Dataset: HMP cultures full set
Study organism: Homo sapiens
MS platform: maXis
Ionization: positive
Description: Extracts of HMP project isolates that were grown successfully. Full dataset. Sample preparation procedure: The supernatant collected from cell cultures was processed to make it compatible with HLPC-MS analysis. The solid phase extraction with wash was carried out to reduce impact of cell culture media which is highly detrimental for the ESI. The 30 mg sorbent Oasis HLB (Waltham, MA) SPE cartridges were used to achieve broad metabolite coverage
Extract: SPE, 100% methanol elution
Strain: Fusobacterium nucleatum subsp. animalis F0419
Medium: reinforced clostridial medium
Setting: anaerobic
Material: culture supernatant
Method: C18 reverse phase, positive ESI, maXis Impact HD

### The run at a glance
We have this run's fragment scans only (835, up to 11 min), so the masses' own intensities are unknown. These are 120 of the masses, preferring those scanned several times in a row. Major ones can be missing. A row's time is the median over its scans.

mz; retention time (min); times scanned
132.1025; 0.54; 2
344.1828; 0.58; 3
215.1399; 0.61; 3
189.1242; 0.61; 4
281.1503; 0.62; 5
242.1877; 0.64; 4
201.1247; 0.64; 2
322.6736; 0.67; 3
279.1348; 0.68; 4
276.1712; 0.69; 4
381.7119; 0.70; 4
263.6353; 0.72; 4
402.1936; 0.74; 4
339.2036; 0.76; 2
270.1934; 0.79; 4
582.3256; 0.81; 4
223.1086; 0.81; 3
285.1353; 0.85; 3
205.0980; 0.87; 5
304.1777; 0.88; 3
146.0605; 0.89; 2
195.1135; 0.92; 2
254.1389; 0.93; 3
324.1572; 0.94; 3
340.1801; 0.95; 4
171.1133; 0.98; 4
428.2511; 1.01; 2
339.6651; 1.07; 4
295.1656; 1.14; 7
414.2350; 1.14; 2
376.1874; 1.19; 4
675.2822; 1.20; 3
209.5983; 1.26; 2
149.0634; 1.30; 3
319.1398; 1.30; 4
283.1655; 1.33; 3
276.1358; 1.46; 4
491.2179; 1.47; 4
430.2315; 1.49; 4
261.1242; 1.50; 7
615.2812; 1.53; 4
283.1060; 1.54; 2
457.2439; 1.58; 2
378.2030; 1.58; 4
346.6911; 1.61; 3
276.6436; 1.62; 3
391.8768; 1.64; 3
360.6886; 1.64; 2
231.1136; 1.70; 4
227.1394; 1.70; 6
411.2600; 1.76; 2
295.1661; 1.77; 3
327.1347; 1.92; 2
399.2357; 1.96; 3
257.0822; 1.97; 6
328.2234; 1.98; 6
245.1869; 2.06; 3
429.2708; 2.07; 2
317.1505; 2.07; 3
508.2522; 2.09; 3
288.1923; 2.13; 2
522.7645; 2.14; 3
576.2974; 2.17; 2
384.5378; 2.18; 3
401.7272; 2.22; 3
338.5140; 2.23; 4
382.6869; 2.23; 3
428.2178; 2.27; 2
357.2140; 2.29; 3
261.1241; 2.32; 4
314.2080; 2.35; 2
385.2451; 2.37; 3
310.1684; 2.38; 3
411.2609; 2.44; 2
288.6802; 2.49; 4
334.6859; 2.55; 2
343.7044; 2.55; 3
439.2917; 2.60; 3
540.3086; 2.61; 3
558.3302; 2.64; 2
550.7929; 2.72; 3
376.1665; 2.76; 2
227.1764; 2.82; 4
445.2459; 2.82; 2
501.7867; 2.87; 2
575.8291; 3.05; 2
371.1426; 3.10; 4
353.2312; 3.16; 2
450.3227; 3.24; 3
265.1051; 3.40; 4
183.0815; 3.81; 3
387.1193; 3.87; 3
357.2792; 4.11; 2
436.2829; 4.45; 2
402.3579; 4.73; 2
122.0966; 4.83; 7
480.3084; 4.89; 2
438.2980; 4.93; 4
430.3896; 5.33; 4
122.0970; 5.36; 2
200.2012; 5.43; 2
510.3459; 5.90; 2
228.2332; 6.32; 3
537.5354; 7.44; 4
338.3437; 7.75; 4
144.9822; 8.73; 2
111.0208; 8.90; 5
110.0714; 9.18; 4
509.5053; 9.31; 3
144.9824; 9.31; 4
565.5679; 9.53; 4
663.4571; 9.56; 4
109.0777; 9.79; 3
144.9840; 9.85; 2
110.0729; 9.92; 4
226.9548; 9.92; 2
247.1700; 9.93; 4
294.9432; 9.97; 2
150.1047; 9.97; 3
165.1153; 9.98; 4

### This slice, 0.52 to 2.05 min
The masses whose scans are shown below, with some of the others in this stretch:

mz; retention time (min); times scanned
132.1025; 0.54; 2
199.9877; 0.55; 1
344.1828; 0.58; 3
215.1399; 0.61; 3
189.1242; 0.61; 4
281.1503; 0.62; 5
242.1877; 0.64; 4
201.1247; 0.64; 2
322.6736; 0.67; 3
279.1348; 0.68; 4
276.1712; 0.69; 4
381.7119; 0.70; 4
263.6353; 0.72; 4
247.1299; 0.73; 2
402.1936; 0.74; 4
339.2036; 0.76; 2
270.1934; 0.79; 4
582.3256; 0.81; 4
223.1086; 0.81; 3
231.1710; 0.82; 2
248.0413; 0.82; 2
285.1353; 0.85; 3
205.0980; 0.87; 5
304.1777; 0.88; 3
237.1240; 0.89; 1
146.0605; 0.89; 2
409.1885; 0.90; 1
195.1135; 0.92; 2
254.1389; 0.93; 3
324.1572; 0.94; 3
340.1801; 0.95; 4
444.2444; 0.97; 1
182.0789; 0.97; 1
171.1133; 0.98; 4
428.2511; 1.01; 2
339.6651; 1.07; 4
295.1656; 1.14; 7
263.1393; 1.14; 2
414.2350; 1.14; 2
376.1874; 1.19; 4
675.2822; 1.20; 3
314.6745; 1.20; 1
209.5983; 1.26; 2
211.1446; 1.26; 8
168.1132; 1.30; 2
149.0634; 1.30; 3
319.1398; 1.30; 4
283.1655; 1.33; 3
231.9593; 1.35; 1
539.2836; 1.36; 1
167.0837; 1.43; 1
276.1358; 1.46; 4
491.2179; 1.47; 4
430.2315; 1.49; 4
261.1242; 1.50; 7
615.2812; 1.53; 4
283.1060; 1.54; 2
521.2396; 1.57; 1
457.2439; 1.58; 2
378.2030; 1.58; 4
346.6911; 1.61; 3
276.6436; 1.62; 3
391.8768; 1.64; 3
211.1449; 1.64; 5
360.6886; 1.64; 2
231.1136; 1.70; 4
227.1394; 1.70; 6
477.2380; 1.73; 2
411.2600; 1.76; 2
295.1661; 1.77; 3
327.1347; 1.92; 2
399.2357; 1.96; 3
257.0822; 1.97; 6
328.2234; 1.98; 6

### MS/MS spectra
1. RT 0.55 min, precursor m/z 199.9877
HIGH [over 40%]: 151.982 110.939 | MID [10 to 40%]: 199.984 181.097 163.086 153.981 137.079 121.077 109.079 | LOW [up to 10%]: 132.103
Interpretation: Not annotated.

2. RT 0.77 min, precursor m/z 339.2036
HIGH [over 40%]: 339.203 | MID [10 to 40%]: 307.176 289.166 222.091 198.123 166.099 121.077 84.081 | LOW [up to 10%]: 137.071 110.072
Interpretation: Small ions: 84.081 C5H10N+. Possible markers: 84.081 (lysine or pipecolate immonium).

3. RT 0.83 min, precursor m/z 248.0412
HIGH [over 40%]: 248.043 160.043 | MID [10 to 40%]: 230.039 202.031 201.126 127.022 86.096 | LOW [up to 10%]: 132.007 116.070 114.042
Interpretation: Best ion formula, uncertain: C9H14NO3S2+.
Peaks:
- 248.043 C9H14NO3S2+ precursor
- 160.043 C6H10NO2S+ (C3H4OS lost)
- 127.022 C6H7OS+ (C3H7NO2S lost)
- 116.070 C5H10NO2+ (C4H4OS2 lost)
- 86.096 C5H12N+ (C4H2O3S2 lost)
Chance of each structure for C9H13NO3S2 [M+H]+:
- CC1(C)SC2C(CS)C(=O)N2C1C(=O)O 0.28
- CSC1C(=O)N2C1SC(C)(C)C2C(=O)O 0.04
- other 0.68

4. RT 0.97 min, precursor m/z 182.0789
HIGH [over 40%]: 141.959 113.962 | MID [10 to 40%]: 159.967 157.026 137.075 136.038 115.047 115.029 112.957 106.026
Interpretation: Best ion formula, uncertain: C7H13NNaO3+. Another ion of the same compound would help confirm this. Some main peaks are unassigned, so the spectrum may be mixed.

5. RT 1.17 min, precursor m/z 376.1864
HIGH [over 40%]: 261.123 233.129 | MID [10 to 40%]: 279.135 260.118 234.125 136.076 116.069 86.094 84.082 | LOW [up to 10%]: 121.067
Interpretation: C19H26N3O5+; most likely C19H25N3O5 as [M+H]+. No structure assigned.
Peaks:
- 279.135 C14H19N2O4+ (C5H7NO lost)
- 261.123 C14H17N2O3+ (C5H9NO2 lost)
- 260.118 C17H14N3+
- 233.129 C13H17N2O2+ (C6H9NO3 lost)
- 136.076 C8H10NO+
- 84.082 C5H10N+
Chance of each structure for C19H25N3O5 [M+H]+:
- Pro-Tyr-Pro, O=C(NC(Cc1ccc(O)cc1)C(=O)N1CCCC1C(=O)O)C1CCCN1 0.21
- O=C(NC(Cc1cccc(O)c1)C(=O)N1CCCC1C(=O)O)C1CCCN1 (in silico) 0.05
- O=C(NC(Cc1ccccc1O)C(=O)N1CCCC1C(=O)O)C1CCCN1 (in silico) 0.04
- Tyr-Pro-Pro, NC(Cc1ccc(O)cc1)C(=O)N1CCCC1C(=O)N1CCCC1C(=O)O 0.03
- other 0.67

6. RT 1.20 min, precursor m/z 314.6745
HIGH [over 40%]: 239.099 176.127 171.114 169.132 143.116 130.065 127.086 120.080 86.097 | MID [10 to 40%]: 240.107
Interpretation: Small ions: 86.097 C5H12N+. Possible markers: 86.097 (leucine or isoleucine immonium).

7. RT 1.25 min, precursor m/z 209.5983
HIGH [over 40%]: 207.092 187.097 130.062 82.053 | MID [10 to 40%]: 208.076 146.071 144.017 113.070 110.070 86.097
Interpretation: No annotation.

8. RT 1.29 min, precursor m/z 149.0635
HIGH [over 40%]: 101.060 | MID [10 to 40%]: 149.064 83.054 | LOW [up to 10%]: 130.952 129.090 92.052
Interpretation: C6H13O2S+; most likely C6H12O2S as [M+H]+. No structure assigned.
Peaks:
- 149.064 C6H13O2S+ precursor
- 101.060 C5H9O2+ (CH4S lost)
Chance of each structure for C6H12O2S [M+H]+:
- 4-methylsulfanylpentanoic acid, CSC(C)CCC(=O)O 0.18
- 2-methyl-5-methylsulfanyl-1,4-dioxane, CSC1COC(C)CO1 0.05
- 4-hydroxy-1-methylsulfanylpentan-3-one, CSCCC(=O)C(C)O 0.04
- CCOC(=O)CCSC 0.04
- other 0.69

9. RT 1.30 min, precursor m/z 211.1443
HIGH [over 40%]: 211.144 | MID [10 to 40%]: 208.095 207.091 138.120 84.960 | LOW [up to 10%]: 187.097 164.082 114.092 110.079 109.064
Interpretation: Composition C11H19N2O2+; not identified further. A better scan would help confirm this.

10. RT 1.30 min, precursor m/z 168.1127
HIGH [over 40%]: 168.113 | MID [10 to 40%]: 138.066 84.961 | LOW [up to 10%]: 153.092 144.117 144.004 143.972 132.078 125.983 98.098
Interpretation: Composition C8H14N3O+; not identified further. A better scan would help confirm this.

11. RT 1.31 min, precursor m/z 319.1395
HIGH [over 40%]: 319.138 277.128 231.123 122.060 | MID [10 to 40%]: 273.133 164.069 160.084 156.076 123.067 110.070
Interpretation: C15H19N4O4+; most likely C15H18N4O4 as [M+H]+. No structure assigned.
Peaks:
- 319.138 C15H19N4O4+ precursor
- 277.128 C13H17N4O3+ (C2H2O lost)
- 273.133 C14H17N4O2+ (CH2O2 lost)
- 231.123 C12H15N4O+ (C3H4O3 lost)
- 164.069 C7H8N4O+•
- 156.076 C6H10N3O2+ (C9H9NO2 lost)
- 123.067 C5H7N4+ (C10H12O4 lost)
- 122.060 C7H8NO+ (C8H11N3O3 lost)
Chance of each structure for C15H18N4O4 [M+H]+:
- CC(=O)c1cccn1CCC(=O)NC(Cc1cnc[nH]1)C(=O)O (in silico) 0.17
- other 0.83

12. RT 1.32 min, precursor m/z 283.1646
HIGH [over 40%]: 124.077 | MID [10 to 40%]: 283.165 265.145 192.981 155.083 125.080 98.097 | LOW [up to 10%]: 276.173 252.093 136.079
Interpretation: Composition C14H23N2O4+; not identified further. A better scan would help confirm this.
Peaks:
- 283.165 C14H23N2O4+ precursor
- 124.077 C7H10NO+ (C7H13NO3 lost)
- 98.097 C6H12N+ (C8H11NO4 lost)

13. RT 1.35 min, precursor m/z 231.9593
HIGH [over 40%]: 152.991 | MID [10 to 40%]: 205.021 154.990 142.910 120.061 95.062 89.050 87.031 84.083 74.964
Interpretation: No annotation.

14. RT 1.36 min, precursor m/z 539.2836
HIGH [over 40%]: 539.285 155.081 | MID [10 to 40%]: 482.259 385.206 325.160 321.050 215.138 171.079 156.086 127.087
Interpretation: C24H39N6O8+; most likely C24H38N6O8 as [M+H]+. No structure assigned. A better scan would help confirm this.
Peaks:
- 539.285 C24H39N6O8+ precursor
- 482.259 C22H36N5O7+ (C2H3NO lost)
- 321.050 C14H11NO8+•
- 171.079 C10H9N3+•
- 155.081 C7H11N2O2+
- 127.087 C6H11N2O+
Chance of each structure for C24H38N6O8 [M+H]+:
- CC(C)C(NC(=O)C1CCCN1C(=O)CNC(=O)C1CC(O)CN1C(=O)C1CCCN1C(=O)CN)C(=O)O (in silico) 0.17
- other 0.83

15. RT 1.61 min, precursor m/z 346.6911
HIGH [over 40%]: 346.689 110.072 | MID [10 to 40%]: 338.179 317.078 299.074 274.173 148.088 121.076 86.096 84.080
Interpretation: Small ions: 86.096 C5H12N+, 84.080 C5H10N+. Possible markers: 86.096 (leucine or isoleucine immonium), 84.080 (lysine or pipecolate immonium).

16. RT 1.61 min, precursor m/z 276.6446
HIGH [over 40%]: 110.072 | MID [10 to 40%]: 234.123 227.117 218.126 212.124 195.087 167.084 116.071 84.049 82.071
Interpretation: Unassigned.

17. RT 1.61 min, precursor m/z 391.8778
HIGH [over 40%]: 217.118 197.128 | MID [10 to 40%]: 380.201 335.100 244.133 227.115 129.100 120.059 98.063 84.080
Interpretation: Unknown.

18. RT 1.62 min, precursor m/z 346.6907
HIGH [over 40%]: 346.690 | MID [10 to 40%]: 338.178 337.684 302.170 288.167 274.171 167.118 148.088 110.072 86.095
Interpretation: Small ions: 86.095 C5H12N+. Possible markers: 86.095 (leucine or isoleucine immonium).

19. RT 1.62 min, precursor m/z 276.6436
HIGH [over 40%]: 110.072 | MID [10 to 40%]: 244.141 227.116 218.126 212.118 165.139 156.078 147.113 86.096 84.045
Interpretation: Unknown.

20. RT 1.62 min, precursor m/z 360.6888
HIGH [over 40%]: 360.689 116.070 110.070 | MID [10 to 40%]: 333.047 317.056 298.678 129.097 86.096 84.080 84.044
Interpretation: Small ions: 116.070 C5H10NO2+, 86.096 C5H12N+, 84.080 C5H10N+, 84.044 C4H6NO+. Possible markers: 86.096 (leucine or isoleucine immonium), 84.080 (lysine or pipecolate immonium), 84.044 (glutamate or glutamine fragment).

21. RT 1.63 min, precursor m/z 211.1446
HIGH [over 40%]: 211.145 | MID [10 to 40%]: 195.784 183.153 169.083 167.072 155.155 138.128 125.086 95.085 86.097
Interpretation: C11H19N2O2+; most likely C11H18N2O2 as [M+H]+. No structure assigned.

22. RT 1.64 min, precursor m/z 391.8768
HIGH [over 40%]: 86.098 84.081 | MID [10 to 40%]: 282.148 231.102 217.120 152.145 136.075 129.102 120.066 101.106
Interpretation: Small ions: 120.066 C4H10NO3+, 84.081 C5H10N+. Possible markers: 84.081 (lysine or pipecolate immonium).

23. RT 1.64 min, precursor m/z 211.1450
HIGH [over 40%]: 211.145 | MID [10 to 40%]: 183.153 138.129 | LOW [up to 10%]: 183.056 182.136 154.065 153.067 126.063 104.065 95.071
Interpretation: Composition C11H19N2O2+; not identified further. A better scan would help confirm this.

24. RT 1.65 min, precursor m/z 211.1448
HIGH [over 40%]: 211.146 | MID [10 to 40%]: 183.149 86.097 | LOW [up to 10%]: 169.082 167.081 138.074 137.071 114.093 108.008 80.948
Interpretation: C11H19N2O2+; most likely C11H18N2O2 as [M+H]+. No structure assigned.

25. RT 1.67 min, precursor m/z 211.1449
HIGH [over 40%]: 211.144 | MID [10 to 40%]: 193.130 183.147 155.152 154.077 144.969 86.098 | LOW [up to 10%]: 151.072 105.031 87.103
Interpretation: Composition C11H19N2O2+; not identified further. A better scan would help confirm this.

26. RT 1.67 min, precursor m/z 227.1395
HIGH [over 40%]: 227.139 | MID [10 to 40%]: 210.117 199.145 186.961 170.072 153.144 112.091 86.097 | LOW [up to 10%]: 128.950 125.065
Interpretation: Best ion formula, uncertain: C11H19N2O3+.

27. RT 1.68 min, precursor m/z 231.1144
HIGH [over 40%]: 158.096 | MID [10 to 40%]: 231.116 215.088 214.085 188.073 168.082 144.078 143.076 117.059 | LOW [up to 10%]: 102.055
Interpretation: Likely Tetrahydroharman-3-carboxylic acid, CC1NC(C(=O)O)Cc2c1[nH]c1ccccc21 (C13H14N2O2, [M+H]+).
Peaks:
- 214.085 C13H12NO2+ (NH3 lost)
- 168.082 C12H10N+ (CH5NO2 lost)
- 158.096 C11H12N+ (C2H3NO2 lost)
- 117.059 C8H7N+•
- 102.055 C4H8NO2+ (C9H7N lost)
Chance of each structure for C13H14N2O2 [M+H]+:
- Tetrahydroharman-3-carboxylic acid, CC1NC(C(=O)O)Cc2c1[nH]c1ccccc21 0.82
- other 0.18

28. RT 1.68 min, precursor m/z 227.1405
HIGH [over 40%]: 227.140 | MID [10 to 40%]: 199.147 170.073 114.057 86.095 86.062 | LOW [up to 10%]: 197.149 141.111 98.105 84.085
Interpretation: Composition C11H19N2O3+; not identified further. A better scan would help confirm this.

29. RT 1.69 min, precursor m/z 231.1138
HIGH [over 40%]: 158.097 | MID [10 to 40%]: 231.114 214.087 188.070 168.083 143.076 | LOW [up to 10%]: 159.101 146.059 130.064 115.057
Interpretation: Likely Tetrahydroharman-3-carboxylic acid, CC1NC(C(=O)O)Cc2c1[nH]c1ccccc21 (C13H14N2O2, [M+H]+). Class: Harmala alkaloids. A better scan would help confirm this.
Peaks:
- 231.114 C13H15N2O2+ precursor
- 214.087 C13H12NO2+ (NH3 lost)
- 188.070 C11H10NO2+ (C2H5N lost)
- 158.097 C11H12N+ (C2H3NO2 lost)
- 146.059 C9H8NO+ (C4H7NO lost)
Chance of each structure for C13H14N2O2 [M+H]+:
- Tetrahydroharman-3-carboxylic acid, CC1NC(C(=O)O)Cc2c1[nH]c1ccccc21 0.80
- other 0.20

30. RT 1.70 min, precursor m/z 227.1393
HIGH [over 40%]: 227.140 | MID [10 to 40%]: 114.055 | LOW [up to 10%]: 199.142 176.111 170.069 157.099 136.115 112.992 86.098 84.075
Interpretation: Best ion formula, uncertain: C11H19N2O3+.

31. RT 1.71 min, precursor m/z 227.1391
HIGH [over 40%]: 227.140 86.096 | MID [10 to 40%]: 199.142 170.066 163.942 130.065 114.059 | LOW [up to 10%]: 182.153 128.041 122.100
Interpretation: C11H19N2O3+; most likely C11H18N2O3 as [M+H]+. No structure assigned.

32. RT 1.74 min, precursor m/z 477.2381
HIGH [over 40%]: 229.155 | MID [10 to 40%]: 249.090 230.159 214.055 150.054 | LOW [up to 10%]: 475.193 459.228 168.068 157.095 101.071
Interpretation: C20H37N4O7S+; most likely C20H36N4O7S as [M+H]+. No structure assigned. Class: Polypeptides.
Peaks:
- 459.228 C20H35N4O6S+ (H2O lost)
- 229.155 C11H21N2O3+
- 101.071 C4H9N2O+
Chance of each structure for C20H36N4O7S [M+H]+:
- CCC(C)C(NC(=O)C1CCCN1C(=O)C(CCS(C)=O)NC(=O)C(N)C(C)O)C(=O)O (in silico) 0.08
- CC(C)CC(NC(=O)C1CCCN1C(=O)C(CCS(C)=O)NC(=O)C(N)C(C)O)C(=O)O (in silico) 0.03
- other 0.89

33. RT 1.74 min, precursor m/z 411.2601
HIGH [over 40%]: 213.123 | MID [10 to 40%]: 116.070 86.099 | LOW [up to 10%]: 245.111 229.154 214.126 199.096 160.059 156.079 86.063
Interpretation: Best ion formula, uncertain: C20H35N4O5+.
Peaks:
- 229.154 C11H21N2O3+ (C9H14N2O2 lost)
- 213.123 C10H17N2O3+ (C10H18N2O2 lost)
- 199.096 C10H15O4+
- 116.070 C5H10NO2+
Chance of each structure for C20H34N4O5 [M+H]+:
- CC(C)C(N)C(=O)NC(C(=O)N1CCCC1C(=O)N1CCCC1C(=O)O)C(C)C 0.21
- CCC1NC(=O)C(C(C)C)NC(=O)C2CC(O)CN2C(=O)C(CC(C)C)NC1=O (in silico) 0.03
- other 0.76

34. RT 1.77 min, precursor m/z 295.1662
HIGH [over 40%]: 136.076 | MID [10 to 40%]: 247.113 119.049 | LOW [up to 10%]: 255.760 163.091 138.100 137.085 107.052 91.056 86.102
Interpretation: [M+H]+ of C15H22N2O4; probably H-Tyr-Ile-OH, CCC(C)C(NC(=O)C(N)Cc1ccc(O)cc1)C(=O)O or a near isomer. Class: Carboxylic acids and derivatives.
Peaks:
- 136.076 C8H10NO+ (C7H13NO3 lost)
- 119.049 C8H7O+ (C7H16N2O3 lost)
Chance of each structure for C15H22N2O4 [M+H]+:
- H-Tyr-Ile-OH, CCC(C)C(NC(=O)C(N)Cc1ccc(O)cc1)C(=O)O 0.34
- H-Tyr-Leu-OH, CC(C)CC(NC(=O)C(N)Cc1ccc(O)cc1)C(=O)O 0.19
- H-Leu-Tyr-OH, CC(C)CC(N)C(=O)NC(Cc1ccc(O)cc1)C(=O)O 0.04
- other 0.43

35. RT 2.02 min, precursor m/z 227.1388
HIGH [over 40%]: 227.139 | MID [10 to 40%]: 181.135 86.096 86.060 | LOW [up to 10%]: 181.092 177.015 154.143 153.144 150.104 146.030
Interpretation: C11H19N2O3+; most likely C11H18N2O3 as [M+H]+. No structure assigned.

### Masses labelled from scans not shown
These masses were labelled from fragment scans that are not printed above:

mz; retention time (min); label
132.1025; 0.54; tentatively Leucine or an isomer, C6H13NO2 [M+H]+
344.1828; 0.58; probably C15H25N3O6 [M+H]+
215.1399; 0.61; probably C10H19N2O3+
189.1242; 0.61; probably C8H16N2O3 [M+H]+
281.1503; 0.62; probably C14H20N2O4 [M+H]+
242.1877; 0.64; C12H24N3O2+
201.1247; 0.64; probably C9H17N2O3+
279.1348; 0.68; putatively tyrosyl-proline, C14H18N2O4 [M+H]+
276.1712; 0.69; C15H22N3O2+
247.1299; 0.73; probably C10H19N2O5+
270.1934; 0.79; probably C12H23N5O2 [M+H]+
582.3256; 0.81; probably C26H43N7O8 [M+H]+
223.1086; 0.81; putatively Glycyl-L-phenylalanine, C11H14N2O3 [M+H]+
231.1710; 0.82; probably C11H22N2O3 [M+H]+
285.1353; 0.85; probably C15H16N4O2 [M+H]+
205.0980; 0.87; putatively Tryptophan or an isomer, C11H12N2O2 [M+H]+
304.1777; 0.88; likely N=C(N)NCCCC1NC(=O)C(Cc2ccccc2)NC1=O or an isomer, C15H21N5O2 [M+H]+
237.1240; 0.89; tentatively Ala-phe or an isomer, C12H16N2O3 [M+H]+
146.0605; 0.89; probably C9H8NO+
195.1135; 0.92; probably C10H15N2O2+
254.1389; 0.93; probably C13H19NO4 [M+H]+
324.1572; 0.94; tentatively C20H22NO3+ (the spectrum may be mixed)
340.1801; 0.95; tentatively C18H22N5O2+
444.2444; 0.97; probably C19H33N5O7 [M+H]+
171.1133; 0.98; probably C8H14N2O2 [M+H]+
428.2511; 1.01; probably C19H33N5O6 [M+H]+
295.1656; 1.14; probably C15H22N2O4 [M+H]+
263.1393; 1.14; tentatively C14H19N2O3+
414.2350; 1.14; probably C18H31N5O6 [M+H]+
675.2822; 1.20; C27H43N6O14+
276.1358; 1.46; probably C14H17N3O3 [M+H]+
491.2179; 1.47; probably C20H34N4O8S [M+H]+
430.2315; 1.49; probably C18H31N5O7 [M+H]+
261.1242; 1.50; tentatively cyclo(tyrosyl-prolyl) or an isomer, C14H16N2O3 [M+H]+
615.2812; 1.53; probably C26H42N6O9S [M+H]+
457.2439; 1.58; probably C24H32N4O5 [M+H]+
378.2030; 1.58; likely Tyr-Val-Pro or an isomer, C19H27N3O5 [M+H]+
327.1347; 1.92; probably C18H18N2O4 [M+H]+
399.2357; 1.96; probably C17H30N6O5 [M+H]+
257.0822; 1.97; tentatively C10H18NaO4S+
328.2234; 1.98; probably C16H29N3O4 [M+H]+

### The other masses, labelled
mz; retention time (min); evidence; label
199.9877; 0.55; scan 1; unlabelled
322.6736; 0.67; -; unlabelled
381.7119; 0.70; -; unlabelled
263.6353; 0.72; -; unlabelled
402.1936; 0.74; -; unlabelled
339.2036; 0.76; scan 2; unlabelled
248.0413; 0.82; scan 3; tentatively C9H14NO3S2+
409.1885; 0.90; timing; probably [2M+H]+ of the molecule that gives 205.0980 (putatively Tryptophan or an isomer)
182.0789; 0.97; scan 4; tentatively C7H13NNaO3+ (the spectrum may be mixed)
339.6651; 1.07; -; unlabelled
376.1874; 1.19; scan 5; probably C19H25N3O5 [M+H]+
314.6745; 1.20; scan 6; unlabelled
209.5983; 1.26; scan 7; unlabelled
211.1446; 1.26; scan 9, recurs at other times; probably C11H19N2O2+ (perhaps background, or a peak's tail)
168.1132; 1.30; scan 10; probably C8H14N3O+
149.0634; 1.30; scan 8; probably C6H12O2S [M+H]+
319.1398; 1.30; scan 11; probably C15H18N4O4 [M+H]+
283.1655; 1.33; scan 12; probably C14H23N2O4+
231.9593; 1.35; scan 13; unlabelled
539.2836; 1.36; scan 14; probably C24H38N6O8 [M+H]+
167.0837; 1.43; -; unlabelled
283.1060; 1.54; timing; probably [M+Na]+ of the molecule that gives 261.1242 (tentatively cyclo(tyrosyl-prolyl) or an isomer)
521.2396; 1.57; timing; probably [2M+H]+ of the molecule that gives 261.1242 (tentatively cyclo(tyrosyl-prolyl) or an isomer)
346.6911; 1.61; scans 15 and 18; unlabelled
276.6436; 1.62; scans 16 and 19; unlabelled
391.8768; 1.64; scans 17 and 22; unlabelled
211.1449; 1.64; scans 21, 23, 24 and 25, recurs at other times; probably C11H18N2O2 [M+H]+ (perhaps background, or a peak's tail)
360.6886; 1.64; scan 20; unlabelled
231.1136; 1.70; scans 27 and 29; likely Tetrahydroharman-3-carboxylic acid, C13H14N2O2 [M+H]+
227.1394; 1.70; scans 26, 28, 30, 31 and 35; probably C11H18N2O3 [M+H]+
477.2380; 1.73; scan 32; probably C20H36N4O7S [M+H]+
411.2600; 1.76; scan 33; tentatively C20H35N4O5+
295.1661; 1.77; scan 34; likely H-Tyr-Ile-OH or an isomer, C15H22N2O4 [M+H]+

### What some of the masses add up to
- At 0.87 min, 2 masses probably come from one molecule, putatively Tryptophan or an isomer (C11H12N2O2): 205.0980 [M+H]+ and 409.1885 [2M+H]+.
- At 1.50 min, 3 masses probably come from one molecule, tentatively cyclo(tyrosyl-prolyl) or an isomer (C14H16N2O3): 261.1242 [M+H]+, 283.1060 [M+Na]+ and 521.2396 [2M+H]+.